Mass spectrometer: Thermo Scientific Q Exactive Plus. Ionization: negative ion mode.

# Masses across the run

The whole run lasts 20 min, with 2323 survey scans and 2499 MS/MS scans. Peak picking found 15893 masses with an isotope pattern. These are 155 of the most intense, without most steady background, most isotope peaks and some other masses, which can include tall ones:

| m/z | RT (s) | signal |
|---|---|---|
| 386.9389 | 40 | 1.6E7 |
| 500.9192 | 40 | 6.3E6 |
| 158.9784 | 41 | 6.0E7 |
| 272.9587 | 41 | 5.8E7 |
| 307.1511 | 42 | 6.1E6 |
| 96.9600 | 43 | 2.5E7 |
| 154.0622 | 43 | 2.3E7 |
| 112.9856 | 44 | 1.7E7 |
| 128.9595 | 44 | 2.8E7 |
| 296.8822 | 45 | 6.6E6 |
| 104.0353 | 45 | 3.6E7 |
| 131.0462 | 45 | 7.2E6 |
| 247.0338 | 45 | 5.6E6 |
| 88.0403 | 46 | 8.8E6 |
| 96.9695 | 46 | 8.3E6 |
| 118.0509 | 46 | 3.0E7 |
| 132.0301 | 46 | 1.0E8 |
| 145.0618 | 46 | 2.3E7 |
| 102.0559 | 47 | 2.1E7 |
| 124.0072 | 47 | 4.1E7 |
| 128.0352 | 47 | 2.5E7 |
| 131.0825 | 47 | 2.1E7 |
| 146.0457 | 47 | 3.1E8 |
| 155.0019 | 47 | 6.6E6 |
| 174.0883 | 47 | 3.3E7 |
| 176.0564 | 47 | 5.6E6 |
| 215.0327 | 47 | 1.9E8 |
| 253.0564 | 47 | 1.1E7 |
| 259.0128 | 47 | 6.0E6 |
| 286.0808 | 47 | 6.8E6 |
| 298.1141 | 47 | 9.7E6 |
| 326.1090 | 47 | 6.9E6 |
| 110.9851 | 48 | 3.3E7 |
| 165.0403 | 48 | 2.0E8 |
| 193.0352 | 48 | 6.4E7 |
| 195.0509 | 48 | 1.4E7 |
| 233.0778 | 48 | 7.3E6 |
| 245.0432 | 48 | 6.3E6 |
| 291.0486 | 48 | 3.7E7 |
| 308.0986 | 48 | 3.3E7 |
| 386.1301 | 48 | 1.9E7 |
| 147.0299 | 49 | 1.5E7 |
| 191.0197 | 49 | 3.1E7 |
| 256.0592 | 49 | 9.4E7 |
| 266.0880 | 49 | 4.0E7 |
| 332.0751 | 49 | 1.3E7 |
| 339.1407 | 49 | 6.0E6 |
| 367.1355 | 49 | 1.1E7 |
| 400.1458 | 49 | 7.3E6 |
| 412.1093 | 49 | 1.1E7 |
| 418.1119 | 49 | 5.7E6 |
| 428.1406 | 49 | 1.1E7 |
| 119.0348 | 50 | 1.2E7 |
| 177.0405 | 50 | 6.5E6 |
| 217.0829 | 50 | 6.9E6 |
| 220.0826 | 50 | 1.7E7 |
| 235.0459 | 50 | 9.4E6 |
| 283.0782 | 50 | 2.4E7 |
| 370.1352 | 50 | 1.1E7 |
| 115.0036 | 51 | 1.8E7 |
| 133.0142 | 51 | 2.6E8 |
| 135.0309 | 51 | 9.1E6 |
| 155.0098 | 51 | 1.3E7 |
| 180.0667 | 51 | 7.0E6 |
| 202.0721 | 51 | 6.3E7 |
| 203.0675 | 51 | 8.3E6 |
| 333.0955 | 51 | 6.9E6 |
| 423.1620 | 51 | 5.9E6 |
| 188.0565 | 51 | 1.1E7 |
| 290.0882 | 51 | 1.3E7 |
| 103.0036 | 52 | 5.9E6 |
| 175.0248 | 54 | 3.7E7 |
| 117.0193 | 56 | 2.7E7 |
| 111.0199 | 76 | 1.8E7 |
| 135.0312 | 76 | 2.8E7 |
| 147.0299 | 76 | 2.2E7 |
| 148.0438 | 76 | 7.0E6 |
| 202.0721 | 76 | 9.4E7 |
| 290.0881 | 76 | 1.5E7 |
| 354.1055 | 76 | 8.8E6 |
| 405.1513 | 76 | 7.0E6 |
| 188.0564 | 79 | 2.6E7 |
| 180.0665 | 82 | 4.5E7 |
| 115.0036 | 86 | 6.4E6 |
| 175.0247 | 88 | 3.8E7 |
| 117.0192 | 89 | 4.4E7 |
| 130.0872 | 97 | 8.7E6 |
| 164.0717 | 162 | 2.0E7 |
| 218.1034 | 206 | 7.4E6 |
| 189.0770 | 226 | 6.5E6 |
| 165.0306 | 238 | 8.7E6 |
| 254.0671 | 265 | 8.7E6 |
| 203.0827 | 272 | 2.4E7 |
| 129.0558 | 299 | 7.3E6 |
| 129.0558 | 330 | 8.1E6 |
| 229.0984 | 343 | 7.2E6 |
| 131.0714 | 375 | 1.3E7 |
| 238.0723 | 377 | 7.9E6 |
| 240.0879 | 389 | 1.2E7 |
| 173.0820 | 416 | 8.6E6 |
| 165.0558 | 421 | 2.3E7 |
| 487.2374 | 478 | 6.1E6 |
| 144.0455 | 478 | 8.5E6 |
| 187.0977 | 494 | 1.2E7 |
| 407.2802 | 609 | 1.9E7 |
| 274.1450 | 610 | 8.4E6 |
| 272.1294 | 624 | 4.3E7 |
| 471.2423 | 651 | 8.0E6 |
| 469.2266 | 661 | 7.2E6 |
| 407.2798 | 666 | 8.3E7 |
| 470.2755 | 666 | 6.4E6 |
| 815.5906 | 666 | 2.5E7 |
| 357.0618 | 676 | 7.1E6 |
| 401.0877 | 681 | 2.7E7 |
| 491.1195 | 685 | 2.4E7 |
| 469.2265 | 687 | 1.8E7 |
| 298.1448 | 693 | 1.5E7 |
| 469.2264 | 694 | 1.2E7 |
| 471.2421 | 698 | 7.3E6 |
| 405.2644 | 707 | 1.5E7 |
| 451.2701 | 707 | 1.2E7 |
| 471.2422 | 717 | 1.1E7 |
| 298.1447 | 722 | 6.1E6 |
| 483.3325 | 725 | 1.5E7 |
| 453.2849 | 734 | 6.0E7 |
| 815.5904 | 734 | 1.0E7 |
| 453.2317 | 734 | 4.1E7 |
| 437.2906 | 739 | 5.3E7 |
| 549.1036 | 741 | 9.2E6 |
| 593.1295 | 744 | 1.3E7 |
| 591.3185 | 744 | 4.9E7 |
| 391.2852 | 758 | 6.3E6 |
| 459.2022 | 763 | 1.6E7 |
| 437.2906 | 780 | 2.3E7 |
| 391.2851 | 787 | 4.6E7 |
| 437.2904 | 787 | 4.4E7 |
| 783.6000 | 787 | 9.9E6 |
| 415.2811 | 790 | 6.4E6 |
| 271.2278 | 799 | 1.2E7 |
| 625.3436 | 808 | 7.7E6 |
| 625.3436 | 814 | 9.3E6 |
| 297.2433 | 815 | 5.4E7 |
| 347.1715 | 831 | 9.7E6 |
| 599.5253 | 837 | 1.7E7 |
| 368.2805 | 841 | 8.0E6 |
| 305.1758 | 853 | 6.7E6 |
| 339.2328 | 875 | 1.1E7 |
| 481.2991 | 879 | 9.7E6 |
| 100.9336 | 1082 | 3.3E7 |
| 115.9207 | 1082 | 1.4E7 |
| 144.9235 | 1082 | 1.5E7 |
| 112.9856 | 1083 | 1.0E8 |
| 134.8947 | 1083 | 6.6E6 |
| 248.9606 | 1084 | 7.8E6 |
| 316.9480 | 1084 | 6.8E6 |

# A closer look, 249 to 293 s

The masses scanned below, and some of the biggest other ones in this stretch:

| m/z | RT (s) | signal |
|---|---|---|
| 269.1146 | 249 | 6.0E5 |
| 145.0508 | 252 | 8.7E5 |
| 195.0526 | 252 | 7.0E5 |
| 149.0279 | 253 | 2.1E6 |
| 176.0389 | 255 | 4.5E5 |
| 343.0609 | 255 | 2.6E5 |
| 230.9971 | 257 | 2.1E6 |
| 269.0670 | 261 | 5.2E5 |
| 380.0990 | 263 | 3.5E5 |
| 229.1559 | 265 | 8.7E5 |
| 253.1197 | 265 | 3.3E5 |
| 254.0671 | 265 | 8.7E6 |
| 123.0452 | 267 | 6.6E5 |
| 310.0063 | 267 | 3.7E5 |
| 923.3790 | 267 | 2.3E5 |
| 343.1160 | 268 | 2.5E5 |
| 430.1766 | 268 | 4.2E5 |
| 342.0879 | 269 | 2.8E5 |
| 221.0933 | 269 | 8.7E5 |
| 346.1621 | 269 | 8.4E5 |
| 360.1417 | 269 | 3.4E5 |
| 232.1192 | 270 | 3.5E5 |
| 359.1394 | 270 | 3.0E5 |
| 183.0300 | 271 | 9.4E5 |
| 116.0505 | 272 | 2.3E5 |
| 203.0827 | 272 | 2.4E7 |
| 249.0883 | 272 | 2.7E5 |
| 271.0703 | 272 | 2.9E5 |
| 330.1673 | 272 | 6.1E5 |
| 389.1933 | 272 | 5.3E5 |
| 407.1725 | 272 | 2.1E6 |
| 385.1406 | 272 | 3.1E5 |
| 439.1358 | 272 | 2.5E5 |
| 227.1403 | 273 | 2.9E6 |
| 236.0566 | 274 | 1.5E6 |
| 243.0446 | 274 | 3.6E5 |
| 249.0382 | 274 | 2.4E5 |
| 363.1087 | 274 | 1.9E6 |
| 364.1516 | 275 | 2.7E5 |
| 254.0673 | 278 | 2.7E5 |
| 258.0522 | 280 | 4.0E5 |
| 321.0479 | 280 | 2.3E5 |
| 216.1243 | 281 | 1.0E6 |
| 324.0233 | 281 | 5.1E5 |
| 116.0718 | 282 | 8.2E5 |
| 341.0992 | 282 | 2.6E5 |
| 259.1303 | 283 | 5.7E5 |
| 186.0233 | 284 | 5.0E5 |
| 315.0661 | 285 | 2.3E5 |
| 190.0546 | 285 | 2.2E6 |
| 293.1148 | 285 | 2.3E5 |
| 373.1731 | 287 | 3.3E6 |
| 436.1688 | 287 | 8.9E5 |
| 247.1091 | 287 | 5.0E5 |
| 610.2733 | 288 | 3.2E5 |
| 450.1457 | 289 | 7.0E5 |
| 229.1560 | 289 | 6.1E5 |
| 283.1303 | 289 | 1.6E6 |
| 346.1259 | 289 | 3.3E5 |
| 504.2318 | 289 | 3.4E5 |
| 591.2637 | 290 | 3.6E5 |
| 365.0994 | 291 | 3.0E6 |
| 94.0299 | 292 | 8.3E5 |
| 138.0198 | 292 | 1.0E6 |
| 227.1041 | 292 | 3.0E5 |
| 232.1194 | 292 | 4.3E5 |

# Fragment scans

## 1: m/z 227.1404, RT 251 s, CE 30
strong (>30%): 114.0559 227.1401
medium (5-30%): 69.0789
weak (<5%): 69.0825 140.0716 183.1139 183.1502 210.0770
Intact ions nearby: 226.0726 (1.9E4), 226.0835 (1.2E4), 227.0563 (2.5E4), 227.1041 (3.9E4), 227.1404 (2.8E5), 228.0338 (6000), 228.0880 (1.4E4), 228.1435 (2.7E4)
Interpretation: C11H19N2O3-; most likely C11H20N2O3 as [M-H]-. No structure assigned. Estimated probability 0.98.
Ranked candidates for C11H20N2O3 [M-H]-: Leucylproline, CC(C)CC(N)C(=O)N1CCCC1C(=O)O, p=13%; H-Ile-Pro-OH, CCC(C)C(N)C(=O)N1CCCC1C(=O)O, p=8%; not listed, p=79%
Peak assignments: 114.0559: C5H8NO2-; 140.0716: C7H10NO2- loss of C4H9NO; 183.1139: C9H15N2O2- loss of C2H4O; 183.1502: C10H19N2O- loss of CO2; 227.1401: C11H19N2O3- precursor

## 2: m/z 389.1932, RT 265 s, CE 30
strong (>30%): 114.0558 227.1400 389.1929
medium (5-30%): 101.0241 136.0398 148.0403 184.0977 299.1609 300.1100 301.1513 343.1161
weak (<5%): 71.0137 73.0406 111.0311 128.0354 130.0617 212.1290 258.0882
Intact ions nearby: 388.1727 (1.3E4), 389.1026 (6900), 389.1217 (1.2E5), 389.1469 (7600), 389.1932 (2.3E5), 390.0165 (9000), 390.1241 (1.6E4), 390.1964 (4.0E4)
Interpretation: C17H29N2O8-; most likely C17H30N2O8 as [M-H]-. No structure assigned. Estimated probability 0.95.
Ranked candidates for C17H30N2O8 [M-H]-: CC(C)CC(NCC(=O)C(O)C(O)C(O)CO)C(=O)N1CCCC1C(=O)O (in silico), p=14%; not listed, p=86%
Peak assignments: 101.0241: C4H5O3-; 114.0558: C5H8NO2-; 136.0398: C7H6NO2-; 148.0403: C8H6NO2-; 184.0977: C9H14NO3-; 227.1400: C11H19N2O3-; 299.1609: C14H23N2O5- loss of C3H6O3; 389.1929: C17H29N2O8- precursor

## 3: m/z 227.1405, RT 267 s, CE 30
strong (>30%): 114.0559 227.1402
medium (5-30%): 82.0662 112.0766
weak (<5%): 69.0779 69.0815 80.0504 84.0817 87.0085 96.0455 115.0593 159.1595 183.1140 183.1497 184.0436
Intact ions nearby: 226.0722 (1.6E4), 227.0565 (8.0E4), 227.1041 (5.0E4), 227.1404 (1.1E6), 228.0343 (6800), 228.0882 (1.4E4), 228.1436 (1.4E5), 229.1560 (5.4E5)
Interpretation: The ion is C11H19N2O3-. Estimated probability 1.00.
Peak assignments: 82.0662: C5H8N-; 87.0085: C3H3O3-; 96.0455: C5H6NO-; 112.0766: C6H10NO-; 114.0559: C5H8NO2-; 183.1140: C9H15N2O2- loss of C2H4O; 183.1497: C10H19N2O- loss of CO2; 227.1402: C11H19N2O3- precursor

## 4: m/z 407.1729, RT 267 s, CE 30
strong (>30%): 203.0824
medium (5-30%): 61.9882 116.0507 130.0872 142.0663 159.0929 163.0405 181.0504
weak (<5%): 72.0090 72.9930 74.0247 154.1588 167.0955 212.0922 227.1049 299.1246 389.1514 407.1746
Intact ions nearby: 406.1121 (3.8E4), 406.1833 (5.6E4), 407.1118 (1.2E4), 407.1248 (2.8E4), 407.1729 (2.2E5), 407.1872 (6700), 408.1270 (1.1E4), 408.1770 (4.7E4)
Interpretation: The ion is C22H23N4O4-. Estimated probability 0.99.
Peak assignments: 72.0090: C2H2NO2-; 74.0247: C2H4NO2-; 116.0507: C8H6N-; 130.0872: C6H12NO2-; 142.0663: C10H8N-; 159.0929: C10H11N2-; 163.0405: C9H7O3-; 181.0504: C9H9O4-; 203.0824: C11H11N2O2-; 407.1746: C22H23N4O4- precursor

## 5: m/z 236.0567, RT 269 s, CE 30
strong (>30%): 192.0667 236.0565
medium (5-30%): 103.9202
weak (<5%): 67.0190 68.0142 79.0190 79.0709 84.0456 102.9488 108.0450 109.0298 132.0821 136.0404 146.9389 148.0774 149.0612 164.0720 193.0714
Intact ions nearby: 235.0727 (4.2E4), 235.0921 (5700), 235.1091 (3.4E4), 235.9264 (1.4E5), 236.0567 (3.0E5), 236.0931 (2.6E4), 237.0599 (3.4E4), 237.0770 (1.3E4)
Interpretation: C11H10NO5-; most likely C11H11NO5 as [M-H]-. No structure assigned. Estimated probability 0.97.
Ranked candidates for C11H11NO5 [M-H]-: O=C(CN1C(=O)CCC1C(=O)O)c1ccco1, p=38%; 5-[(2,6-dioxopiperidin-1-yl)methyl]furan-2-carboxylic acid, O=C(O)c1ccc(CN2C(=O)CCCC2=O)o1, p=3%; not listed, p=59%
Peak assignments: 67.0190: C4H3O-; 79.0190: C5H3O-; 164.0720: C9H10NO2- loss of C2O3; 192.0667: C10H10NO3- loss of CO2; 236.0565: C11H10NO5- precursor

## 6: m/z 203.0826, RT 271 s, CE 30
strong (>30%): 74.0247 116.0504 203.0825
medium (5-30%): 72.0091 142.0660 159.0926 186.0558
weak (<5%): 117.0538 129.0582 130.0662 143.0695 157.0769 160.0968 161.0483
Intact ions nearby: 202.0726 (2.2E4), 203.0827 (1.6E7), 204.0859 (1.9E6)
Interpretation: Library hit: Tryptophan; C11H12N2O2; [M-H]-; c12ccccc1c(CC(N)C(=O)O)c[nH]2.
Peak assignments: 72.0091: C2H2NO2-; 74.0247: C2H4NO2- glycinate; 116.0504: C8H6N- loss of C3H5NO2; 130.0662: C9H8N- loss of C2H3NO2; 142.0660: C10H8N- loss of CH3NO2; 157.0769: C10H9N2- loss of CH2O2; 159.0926: C10H11N2- loss of CO2; 186.0558: C11H8NO2- loss of NH3; 203.0825: C11H11N2O2- precursor

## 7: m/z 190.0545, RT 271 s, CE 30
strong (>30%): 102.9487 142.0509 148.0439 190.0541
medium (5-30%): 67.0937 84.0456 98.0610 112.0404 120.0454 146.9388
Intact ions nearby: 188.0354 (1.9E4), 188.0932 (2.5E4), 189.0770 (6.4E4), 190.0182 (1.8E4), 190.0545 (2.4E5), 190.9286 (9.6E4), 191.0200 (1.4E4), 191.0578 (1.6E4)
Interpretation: Putatively N-acetyl-dl-methionine (C7H13NO3S, [M-H]-): CSCCC(NC(C)=O)C(=O)O.
Peak assignments: 84.0456: C4H6NO-; 98.0610: C5H8NO- loss of C2H4O2S; 112.0404: C5H6NO2- loss of C2H6OS; 142.0509: C6H8NO3- loss of CH4S; 148.0439: C5H10NO2S- loss of C2H2O; 190.0541: C7H12NO3S- precursor

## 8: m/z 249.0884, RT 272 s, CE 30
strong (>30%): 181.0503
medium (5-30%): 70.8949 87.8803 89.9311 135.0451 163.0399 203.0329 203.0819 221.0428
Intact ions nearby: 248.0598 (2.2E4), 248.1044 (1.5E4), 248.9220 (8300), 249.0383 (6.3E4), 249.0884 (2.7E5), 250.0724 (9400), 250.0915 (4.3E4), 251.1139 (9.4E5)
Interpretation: Appears at about the same time as scan 6, and together they fit one molecule, C11H12N2O2, as [M-H]- there and [M+HCOO]- here. So this ion is probably C12H13N2O4-.
Peak assignments: 135.0451: C8H7O2-; 163.0399: C9H7O3- loss of C3H6N2O; 181.0503: C9H9O4- loss of C3H4N2; 203.0819: C11H11N2O2- loss of CH2O2

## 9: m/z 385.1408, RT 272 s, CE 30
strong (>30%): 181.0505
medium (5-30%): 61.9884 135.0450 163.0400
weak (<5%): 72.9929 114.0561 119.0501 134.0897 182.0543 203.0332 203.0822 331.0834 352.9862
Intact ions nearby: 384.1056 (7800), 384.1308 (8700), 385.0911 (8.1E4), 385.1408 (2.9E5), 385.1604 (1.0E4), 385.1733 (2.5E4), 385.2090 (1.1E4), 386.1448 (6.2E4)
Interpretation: Formula C20H22N2O6 ([M-H]-), rings plus double bonds: 11. No structure assigned.
Peak assignments: 135.0450: C8H7O2-; 163.0400: C9H7O3-; 181.0505: C9H9O4-

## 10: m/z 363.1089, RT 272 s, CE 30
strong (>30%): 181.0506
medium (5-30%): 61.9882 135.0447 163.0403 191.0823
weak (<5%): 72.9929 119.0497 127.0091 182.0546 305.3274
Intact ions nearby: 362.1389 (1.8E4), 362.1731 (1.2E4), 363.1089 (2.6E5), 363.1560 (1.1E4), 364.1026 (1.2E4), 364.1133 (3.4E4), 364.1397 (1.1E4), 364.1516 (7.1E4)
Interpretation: The ion is C18H19O8-. Estimated probability 1.00.
Peak assignments: 119.0497: C8H7O-; 135.0447: C8H7O2-; 163.0403: C9H7O3-; 181.0506: C9H9O4-

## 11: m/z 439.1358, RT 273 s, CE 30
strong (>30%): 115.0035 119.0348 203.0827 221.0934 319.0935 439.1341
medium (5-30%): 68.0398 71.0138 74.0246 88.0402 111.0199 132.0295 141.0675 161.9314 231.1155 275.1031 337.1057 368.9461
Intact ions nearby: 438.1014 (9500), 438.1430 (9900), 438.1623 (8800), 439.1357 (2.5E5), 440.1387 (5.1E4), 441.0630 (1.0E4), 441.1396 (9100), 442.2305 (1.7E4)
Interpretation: C19H23N2O10- fits the precursor's mass; [M-H]- of C19H24N2O10. Structure not assigned.
Peak assignments: 71.0138: C3H3O2-; 74.0246: C2H4NO2-; 88.0402: C3H6NO2-; 111.0199: C4H3N2O2-; 115.0035: C4H3O4-; 119.0348: C4H7O4-; 132.0295: C4H6NO4-; 141.0675: C6H9N2O2-; 203.0827: C11H11N2O2-; 221.0934: C11H13N2O3-; 275.1031: C14H15N2O4-; 319.0935: C15H15N2O6-; 439.1341: C19H23N2O10- precursor

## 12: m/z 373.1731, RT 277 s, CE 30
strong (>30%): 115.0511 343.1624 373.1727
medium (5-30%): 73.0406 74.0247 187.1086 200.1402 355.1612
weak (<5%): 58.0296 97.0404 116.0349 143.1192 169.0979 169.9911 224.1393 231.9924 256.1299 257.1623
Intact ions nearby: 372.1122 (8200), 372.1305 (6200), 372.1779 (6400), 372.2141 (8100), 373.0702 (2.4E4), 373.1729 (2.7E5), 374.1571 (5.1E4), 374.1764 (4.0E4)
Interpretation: C15H25N4O7-; most likely C15H26N4O7 as [M-H]-. No structure assigned. Estimated probability 0.98.
Peak assignments: 58.0296: C2H4NO-; 73.0406: C2H5N2O-; 74.0247: C2H4NO2-; 97.0404: C4H5N2O-; 115.0511: C4H7N2O2-; 116.0349: C4H6NO3-; 143.1192: C7H15N2O-; 169.0979: C8H13N2O2-; 187.1086: C8H15N2O3-; 200.1402: C9H18N3O2-; 224.1393: C11H18N3O2-; 256.1299: C11H18N3O4-; 257.1623: C11H21N4O3-; 343.1624: C14H23N4O6- loss of CH2O; 355.1612: C15H23N4O6- loss of H2O; 373.1727: C15H25N4O7- precursor

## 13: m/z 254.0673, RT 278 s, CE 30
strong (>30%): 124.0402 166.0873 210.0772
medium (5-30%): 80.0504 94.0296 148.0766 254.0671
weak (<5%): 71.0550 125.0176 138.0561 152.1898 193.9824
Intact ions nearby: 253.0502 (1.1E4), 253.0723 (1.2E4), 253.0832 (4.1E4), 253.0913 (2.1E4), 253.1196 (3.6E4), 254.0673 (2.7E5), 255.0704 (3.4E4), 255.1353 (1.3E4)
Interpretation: C11H12NO6-; most likely C11H13NO6 as [M-H]-. No structure assigned. Estimated probability 0.98.
Peak assignments: 80.0504: C5H6N-; 94.0296: C5H4NO-; 124.0402: C6H6NO2-; 138.0561: C7H8NO2-; 148.0766: C9H10NO-; 166.0873: C9H12NO2- loss of C2O4; 210.0772: C10H12NO4- loss of CO2; 254.0671: C11H12NO6- precursor

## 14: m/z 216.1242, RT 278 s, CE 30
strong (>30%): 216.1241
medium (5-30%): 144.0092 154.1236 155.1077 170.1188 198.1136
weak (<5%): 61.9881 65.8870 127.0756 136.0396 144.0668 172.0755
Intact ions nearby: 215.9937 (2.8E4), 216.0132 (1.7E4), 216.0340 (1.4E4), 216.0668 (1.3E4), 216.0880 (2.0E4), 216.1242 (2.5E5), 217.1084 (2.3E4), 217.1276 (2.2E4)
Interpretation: The ion is C10H18NO4-. Estimated probability 1.00. Likely class: Carboxylic acids and derivatives.
Peak assignments: 127.0756: C7H11O2- loss of C3H7NO2; 136.0396: C7H6NO2-; 144.0668: C6H10NO3- loss of C4H8O; 154.1236: C9H16NO- loss of CH2O3; 155.1077: C9H15O2- loss of CH3NO2; 170.1188: C9H16NO2- loss of CH2O2; 198.1136: C10H16NO3- loss of H2O; 216.1241: C10H18NO4- precursor

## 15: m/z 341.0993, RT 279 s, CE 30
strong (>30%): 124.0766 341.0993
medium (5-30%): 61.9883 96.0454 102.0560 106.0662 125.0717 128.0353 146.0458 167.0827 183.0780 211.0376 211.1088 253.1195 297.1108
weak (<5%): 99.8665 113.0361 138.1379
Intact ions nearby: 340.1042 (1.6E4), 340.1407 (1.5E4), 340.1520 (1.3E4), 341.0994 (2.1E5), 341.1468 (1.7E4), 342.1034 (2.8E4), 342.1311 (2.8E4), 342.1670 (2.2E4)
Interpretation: Level 4: C14H17N2O8-.
Peak assignments: 96.0454: C5H6NO-; 102.0560: C4H8NO2-; 106.0662: C7H8N-; 113.0361: C4H5N2O2-; 124.0766: C7H10NO-; 125.0717: C6H9N2O-; 128.0353: C5H6NO3-; 146.0458: C5H8NO4-; 167.0827: C8H11N2O2-; 183.0780: C8H11N2O3-; 211.1088: C10H15N2O3-; 253.1195: C12H17N2O4- loss of C2O4; 341.0993: C14H17N2O8- precursor

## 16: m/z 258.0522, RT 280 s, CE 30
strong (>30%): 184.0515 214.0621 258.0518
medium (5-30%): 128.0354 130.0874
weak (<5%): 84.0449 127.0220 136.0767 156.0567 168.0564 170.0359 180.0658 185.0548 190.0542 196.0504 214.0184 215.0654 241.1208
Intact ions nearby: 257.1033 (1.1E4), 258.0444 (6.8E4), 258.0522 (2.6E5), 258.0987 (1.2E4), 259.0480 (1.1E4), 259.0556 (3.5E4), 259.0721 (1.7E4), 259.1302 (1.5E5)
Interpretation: The ion is C12H8N3O4-. Estimated probability 1.00.
Peak assignments: 156.0567: C9H6N3-; 184.0515: C10H6N3O- loss of C2H2O3; 214.0621: C11H8N3O2- loss of CO2; 258.0518: C12H8N3O4- precursor

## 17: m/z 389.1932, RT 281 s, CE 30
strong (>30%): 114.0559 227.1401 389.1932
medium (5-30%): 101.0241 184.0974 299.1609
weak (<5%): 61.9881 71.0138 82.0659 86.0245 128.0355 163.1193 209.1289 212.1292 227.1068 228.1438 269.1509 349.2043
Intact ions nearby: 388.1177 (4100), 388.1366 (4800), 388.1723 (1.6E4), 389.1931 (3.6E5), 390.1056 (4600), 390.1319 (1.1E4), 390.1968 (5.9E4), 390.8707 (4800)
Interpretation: C17H29N2O8-; most likely C17H30N2O8 as [M-H]-. No structure assigned. Estimated probability 0.99.
Ranked candidates for C17H30N2O8 [M-H]-: CC(C)CC(NCC(=O)C(O)C(O)C(O)CO)C(=O)N1CCCC1C(=O)O (in silico), p=14%; not listed, p=86%
Peak assignments: 101.0241: C4H5O3-; 114.0559: C5H8NO2-; 184.0974: C9H14NO3-; 227.1401: C11H19N2O3-; 299.1609: C14H23N2O5- loss of C3H6O3; 389.1932: C17H29N2O8- precursor

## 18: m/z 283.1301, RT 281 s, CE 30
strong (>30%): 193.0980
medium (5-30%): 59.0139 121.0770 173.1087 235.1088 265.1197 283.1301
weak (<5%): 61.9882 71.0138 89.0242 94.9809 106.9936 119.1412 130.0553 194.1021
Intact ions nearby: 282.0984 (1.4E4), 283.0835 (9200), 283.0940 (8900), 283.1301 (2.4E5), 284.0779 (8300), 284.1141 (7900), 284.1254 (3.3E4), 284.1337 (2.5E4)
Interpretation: C13H19N2O5-; most likely C13H20N2O5 as [M-H]-. No structure assigned. Estimated probability 0.97.
Peak assignments: 59.0139: C2H3O2-; 121.0770: C7H9N2-; 173.1087: C11H13N2-; 193.0980: C10H13N2O2- loss of C3H6O3; 235.1088: C12H15N2O3- loss of CH4O2; 265.1197: C13H17N2O4- loss of H2O; 283.1301: C13H19N2O5- precursor

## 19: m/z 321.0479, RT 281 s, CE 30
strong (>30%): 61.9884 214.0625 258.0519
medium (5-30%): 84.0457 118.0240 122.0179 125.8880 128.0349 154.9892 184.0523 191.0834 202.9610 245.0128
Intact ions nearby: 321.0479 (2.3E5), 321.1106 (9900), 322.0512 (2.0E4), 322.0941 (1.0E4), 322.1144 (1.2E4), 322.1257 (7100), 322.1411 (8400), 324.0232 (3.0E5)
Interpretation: Not annotated.

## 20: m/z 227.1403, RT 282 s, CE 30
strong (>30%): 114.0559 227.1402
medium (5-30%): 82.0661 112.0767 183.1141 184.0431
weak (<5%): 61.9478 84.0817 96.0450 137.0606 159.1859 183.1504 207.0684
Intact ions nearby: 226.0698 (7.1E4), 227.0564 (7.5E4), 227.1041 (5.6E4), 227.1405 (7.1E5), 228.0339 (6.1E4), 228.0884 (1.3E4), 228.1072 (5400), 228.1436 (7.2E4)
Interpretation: The ion is C11H19N2O3-. Estimated probability 1.00. Likely class: Carboxylic acids and derivatives.
Peak assignments: 82.0661: C5H8N-; 84.0817: C5H10N-; 96.0450: C5H6NO-; 112.0767: C6H10NO-; 114.0559: C5H8NO2-; 137.0606: C8H9O2- loss of C3H10N2O; 183.1141: C9H15N2O2- loss of C2H4O; 227.1402: C11H19N2O3- precursor

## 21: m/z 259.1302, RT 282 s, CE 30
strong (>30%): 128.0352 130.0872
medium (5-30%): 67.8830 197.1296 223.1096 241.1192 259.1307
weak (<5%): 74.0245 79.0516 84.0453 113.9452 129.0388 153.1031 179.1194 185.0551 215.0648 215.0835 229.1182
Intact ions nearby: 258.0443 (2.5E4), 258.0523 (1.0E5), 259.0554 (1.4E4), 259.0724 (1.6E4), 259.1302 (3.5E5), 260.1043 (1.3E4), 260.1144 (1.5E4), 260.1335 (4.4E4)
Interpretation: The ion is C11H19N2O5-. Estimated probability 1.00.
Peak assignments: 128.0352: C5H6NO3-; 130.0872: C6H12NO2-; 197.1296: C10H17N2O2- loss of CH2O3; 241.1192: C11H17N2O4- loss of H2O; 259.1307: C11H19N2O5- precursor

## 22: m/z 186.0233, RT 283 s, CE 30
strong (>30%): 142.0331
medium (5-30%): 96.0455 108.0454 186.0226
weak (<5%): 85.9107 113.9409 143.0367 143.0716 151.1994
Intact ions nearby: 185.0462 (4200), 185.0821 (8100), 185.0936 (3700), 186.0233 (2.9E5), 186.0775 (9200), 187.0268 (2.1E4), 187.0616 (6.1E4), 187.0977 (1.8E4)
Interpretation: C7H8NO3S-; most likely C7H9NO3S as [M-H]-. No structure assigned. Estimated probability 0.99.
Ranked candidates for C7H9NO3S [M-H]-: O=C(O)C1CSC2CCC(=O)N21, p=22%; O=C1CCC2(C(=O)O)SCCN12, p=6%; 2-(2-oxopropylidene)-1,3-thiazolidine-4-carboxylic acid, CC(=O)C=C1NC(C(=O)O)CS1, p=3%; not listed, p=69%
Peak assignments: 96.0455: C5H6NO- loss of C2H2O2S; 108.0454: C6H6NO- loss of CH2O2S; 142.0331: C6H8NOS- loss of CO2; 186.0226: C7H8NO3S- precursor

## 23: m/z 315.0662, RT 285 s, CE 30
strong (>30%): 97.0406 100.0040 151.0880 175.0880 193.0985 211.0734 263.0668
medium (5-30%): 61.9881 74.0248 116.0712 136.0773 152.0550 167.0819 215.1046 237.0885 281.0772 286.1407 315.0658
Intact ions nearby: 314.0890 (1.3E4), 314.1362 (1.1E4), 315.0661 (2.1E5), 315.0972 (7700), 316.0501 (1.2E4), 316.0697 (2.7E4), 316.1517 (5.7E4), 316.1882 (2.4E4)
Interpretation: Precursor loses H2S to 281.0772. Tentative formulas, best first: C12H15N2O6S-, score 0.48.

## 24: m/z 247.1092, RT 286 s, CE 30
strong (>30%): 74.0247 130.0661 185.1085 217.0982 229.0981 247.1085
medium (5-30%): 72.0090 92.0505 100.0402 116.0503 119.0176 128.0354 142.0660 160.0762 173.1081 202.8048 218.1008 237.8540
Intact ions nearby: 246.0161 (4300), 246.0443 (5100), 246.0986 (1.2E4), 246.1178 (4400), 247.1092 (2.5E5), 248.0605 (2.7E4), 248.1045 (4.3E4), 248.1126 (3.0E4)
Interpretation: C13H15N2O3-; most likely C13H16N2O3 as [M-H]-. No structure assigned. Estimated probability 0.99.
Ranked candidates for C13H16N2O3 [M-H]-: 2-amino-3-[2-(2-hydroxyethyl)-1H-indol-3-yl]propanoic acid, NC(Cc1c(CCO)[nH]c2ccccc12)C(=O)O, p=34%; NC(CC12OCCC1Nc1ccccc12)C(=O)O, p=9%; NC(CC12CCOC1Nc1ccccc12)C(=O)O, p=6%; NC(CC12COCC1Nc1ccccc12)C(=O)O, p=4%; not listed, p=47%
Peak assignments: 72.0090: C2H2NO2-; 74.0247: C2H4NO2-; 92.0505: C6H6N-; 100.0402: C4H6NO2-; 116.0503: C8H6N-; 128.0354: C5H6NO3-; 130.0661: C9H8N-; 142.0660: C10H8N-; 160.0762: C10H10NO- loss of C3H5NO2; 173.1081: C11H13N2- loss of C2H2O3; 185.1085: C12H13N2- loss of CH2O3; 217.0982: C12H13N2O2- loss of CH2O; 229.0981: C13H13N2O2- loss of H2O; 247.1085: C13H15N2O3- precursor

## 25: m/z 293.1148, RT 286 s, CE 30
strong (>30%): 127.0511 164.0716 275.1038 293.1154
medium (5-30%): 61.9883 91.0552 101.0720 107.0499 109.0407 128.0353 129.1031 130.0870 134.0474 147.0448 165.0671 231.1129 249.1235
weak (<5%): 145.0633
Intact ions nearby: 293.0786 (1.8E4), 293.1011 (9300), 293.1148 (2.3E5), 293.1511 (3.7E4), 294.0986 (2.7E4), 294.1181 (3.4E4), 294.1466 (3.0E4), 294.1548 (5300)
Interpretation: The ion is C14H17N2O5-. Estimated probability 1.00. Likely class: Carboxylic acids and derivatives.
Peak assignments: 91.0552: C7H7-; 101.0720: C4H9N2O-; 107.0499: C7H7O-; 109.0407: C5H5N2O-; 127.0511: C5H7N2O2-; 128.0353: C5H6NO3-; 129.1031: C6H13N2O-; 130.0870: C6H12NO2-; 147.0448: C9H7O2-; 164.0716: C9H10NO2-; 165.0671: C8H9N2O2-; 231.1129: C13H15N2O2- loss of CH2O3; 249.1235: C13H17N2O3- loss of CO2; 275.1038: C14H15N2O4- loss of H2O; 293.1154: C14H17N2O5- precursor

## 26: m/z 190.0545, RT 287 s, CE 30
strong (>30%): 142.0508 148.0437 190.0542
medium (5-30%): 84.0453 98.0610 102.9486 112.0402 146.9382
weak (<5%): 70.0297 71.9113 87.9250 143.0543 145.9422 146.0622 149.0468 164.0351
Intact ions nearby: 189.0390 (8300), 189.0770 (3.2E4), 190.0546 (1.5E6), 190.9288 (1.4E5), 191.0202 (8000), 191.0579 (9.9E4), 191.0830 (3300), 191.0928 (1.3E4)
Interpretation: N-acetyl-dl-methionine, C7H13NO3S, [M-H]-, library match (level 2). SMILES CSCCC(NC(C)=O)C(=O)O.
Peak assignments: 70.0297: C3H4NO-; 84.0453: C4H6NO-; 98.0610: C5H8NO- loss of C2H4O2S; 112.0402: C5H6NO2- loss of C2H6OS; 142.0508: C6H8NO3- loss of CH4S; 148.0437: C5H10NO2S- loss of C2H2O; 190.0542: C7H12NO3S- precursor

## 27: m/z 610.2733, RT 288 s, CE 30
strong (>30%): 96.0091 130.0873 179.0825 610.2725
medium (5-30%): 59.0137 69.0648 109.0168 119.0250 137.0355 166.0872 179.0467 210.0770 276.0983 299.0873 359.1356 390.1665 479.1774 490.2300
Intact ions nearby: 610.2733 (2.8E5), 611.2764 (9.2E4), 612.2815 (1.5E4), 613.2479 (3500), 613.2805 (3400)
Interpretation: Best ion formula, uncertain: C27H40N5O11-. Estimated probability 0.58.
Peak assignments: 59.0137: C2H3O2-; 96.0091: C4H2NO2-; 109.0168: C5H3NO2-•; 130.0873: C6H12NO2-; 137.0355: C6H5N2O2-; 166.0872: C9H12NO2-; 179.0467: C8H7N2O3-; 179.0825: C9H11N2O2-; 210.0770: C10H12NO4-; 276.0983: C13H14N3O4-; 390.1665: C19H24N3O6-; 479.1774: C21H27N4O9-; 610.2725: C27H40N5O11- precursor

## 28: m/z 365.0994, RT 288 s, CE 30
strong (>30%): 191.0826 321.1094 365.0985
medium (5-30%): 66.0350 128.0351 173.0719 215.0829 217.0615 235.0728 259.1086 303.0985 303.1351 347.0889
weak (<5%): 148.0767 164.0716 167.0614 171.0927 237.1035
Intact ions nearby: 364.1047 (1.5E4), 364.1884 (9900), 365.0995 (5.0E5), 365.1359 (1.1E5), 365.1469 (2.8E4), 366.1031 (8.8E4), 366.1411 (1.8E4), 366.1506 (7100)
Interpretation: C16H17N2O8-; most likely C16H18N2O8 as [M-H]-. No structure assigned. Estimated probability 0.93.
Peak assignments: 66.0350: C4H4N-; 128.0351: C5H6NO3-; 171.0927: C11H11N2-; 173.0719: C10H9N2O-; 191.0826: C10H11N2O2-; 215.0829: C12H11N2O2-; 217.0615: C11H9N2O3-; 235.0728: C11H11N2O4-; 259.1086: C14H15N2O3-; 303.0985: C15H15N2O5- loss of CH2O3; 321.1094: C15H17N2O6- loss of CO2; 347.0889: C16H15N2O7- loss of H2O; 365.0985: C16H17N2O8- precursor

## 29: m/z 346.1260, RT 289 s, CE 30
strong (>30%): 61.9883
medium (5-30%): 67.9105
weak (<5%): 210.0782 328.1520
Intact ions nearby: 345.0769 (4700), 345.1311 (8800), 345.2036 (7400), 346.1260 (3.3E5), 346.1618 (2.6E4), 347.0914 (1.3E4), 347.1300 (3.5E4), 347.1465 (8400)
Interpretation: Elutes with scan 18, and the two masses fit one molecule, C13H20N2O5, as [M-H]- there and [M+NO3]- here. The ion is then C13H20N3O8-.

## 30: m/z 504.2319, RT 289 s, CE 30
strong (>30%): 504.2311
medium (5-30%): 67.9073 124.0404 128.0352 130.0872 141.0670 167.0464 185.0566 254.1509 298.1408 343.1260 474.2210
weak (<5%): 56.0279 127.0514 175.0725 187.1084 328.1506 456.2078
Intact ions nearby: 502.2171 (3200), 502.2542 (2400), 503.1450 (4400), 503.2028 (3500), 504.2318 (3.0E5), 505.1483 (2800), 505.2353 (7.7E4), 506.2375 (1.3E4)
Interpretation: Precursor loses CH2O to 474.2210.

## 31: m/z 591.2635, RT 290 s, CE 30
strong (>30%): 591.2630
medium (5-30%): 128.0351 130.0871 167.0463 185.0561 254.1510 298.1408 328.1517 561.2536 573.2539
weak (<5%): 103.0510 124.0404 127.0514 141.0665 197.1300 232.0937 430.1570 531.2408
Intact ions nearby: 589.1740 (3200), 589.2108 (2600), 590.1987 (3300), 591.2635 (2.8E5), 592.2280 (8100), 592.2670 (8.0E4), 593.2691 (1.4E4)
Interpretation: Best ion formula, uncertain: C23H39N6O12-. Estimated probability 0.57.
Peak assignments: 103.0510: C3H7N2O2-; 124.0404: C6H6NO2-; 127.0514: C5H7N2O2-; 128.0351: C5H6NO3-; 130.0871: C6H12NO2-; 141.0665: C6H9N2O2-; 167.0463: C7H7N2O3-; 185.0561: C7H9N2O4-; 197.1300: C10H17N2O2-; 232.0937: C8H14N3O5-; 254.1510: C12H20N3O3-; 298.1408: C13H20N3O5-; 328.1517: C14H22N3O6-; 430.1570: C16H24N5O9-; 531.2408: C21H35N6O10- loss of C2H4O2; 561.2536: C22H37N6O11- loss of CH2O; 573.2539: C23H37N6O11- loss of H2O; 591.2630: C23H39N6O12- precursor

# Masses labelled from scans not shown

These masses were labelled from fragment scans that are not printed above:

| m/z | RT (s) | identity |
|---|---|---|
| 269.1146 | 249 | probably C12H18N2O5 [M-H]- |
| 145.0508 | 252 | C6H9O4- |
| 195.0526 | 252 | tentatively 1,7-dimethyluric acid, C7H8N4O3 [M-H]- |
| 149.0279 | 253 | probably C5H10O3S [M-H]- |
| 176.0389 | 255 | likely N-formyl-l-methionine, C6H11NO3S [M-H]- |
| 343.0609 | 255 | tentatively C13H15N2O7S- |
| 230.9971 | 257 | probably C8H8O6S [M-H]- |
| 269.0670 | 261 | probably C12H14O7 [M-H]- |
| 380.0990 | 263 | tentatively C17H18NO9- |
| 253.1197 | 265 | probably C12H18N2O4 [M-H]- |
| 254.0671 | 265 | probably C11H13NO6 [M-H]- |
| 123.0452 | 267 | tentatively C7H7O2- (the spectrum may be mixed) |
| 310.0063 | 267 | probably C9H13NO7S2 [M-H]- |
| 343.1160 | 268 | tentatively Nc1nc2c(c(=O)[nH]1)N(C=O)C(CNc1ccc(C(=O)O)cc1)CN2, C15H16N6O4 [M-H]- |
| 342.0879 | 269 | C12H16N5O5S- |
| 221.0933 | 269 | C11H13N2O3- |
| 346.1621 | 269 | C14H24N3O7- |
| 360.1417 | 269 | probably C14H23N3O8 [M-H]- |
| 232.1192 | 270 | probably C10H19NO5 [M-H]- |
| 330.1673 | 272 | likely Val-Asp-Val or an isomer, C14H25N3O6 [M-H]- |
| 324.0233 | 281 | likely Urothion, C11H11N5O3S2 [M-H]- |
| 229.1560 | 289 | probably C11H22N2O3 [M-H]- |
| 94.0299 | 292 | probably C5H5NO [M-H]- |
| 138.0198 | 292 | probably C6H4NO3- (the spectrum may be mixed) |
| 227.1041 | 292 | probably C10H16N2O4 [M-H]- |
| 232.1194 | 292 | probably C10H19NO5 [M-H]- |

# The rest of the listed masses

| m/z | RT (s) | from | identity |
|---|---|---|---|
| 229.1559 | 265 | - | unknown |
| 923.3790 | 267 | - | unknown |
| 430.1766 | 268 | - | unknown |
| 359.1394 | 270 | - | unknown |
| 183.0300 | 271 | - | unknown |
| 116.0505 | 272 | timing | probably an in-source fragment of the molecule that gives 203.0827 (putatively Tryptophan) |
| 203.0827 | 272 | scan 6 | putatively Tryptophan, C11H12N2O2 [M-H]- |
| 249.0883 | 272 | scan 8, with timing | probably [M+HCOO]- of the molecule that gives 203.0827 (putatively Tryptophan) |
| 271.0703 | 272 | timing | probably [M-H+HCOONa]- of the molecule that gives 203.0827 (putatively Tryptophan) |
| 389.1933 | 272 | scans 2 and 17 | probably C17H30N2O8 [M-H]- |
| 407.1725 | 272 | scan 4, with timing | probably [2M-H]- of the molecule that gives 203.0827 (putatively Tryptophan) |
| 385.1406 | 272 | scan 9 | probably C20H22N2O6 [M-H]- |
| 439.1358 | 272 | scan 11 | probably C19H24N2O10 [M-H]- |
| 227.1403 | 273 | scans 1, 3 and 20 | probably C11H20N2O3 [M-H]- |
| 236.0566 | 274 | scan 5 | probably C11H11NO5 [M-H]- |
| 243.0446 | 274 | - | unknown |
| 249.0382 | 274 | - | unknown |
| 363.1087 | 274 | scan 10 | C18H19O8- |
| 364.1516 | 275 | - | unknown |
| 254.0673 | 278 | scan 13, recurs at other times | probably C11H13NO6 [M-H]- (perhaps background, or a peak's tail) |
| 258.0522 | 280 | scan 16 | C12H8N3O4- |
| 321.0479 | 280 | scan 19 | unknown |
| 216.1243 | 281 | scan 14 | C10H18NO4- |
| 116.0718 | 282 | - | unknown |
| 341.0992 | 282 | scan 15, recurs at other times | C14H17N2O8- (perhaps background, or a peak's tail) |
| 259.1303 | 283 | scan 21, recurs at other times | C11H19N2O5- (perhaps background, or a peak's tail) |
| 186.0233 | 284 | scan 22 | probably C7H9NO3S [M-H]- |
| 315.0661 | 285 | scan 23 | unknown |
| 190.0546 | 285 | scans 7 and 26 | putatively N-acetyl-dl-methionine, C7H13NO3S [M-H]- |
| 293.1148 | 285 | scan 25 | C14H17N2O5- |
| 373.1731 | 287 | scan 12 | probably C15H26N4O7 [M-H]- |
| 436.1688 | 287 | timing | probably [M+NO3]- of the molecule that gives 373.1731 (C15H26N4O7) |
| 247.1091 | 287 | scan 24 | probably C13H16N2O3 [M-H]- |
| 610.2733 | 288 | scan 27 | tentatively C27H40N5O11- |
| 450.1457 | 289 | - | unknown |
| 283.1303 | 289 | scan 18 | probably C13H20N2O5 [M-H]- |
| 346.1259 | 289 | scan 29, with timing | probably [M+NO3]- of the molecule that gives 283.1303 (C13H20N2O5) |
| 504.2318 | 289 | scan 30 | unknown |
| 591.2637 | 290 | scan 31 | tentatively C23H39N6O12- |
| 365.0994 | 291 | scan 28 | probably C16H18N2O8 [M-H]- |

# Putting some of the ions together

- At 272 s, 5 masses probably come from one molecule, putatively Tryptophan (C11H12N2O2): 203.0827 [M-H]-, 249.0883 [M+HCOO]-, 271.0703 [M-H+HCOONa]-, 407.1725 [2M-H]- and 116.0505 fragment.
- At 287 s, 2 masses probably come from one molecule, C15H26N4O7: 373.1731 [M-H]- and 436.1688 [M+NO3]-.
- At 289 s, 2 masses probably come from one molecule, C13H20N2O5: 283.1303 [M-H]- and 346.1259 [M+NO3]-.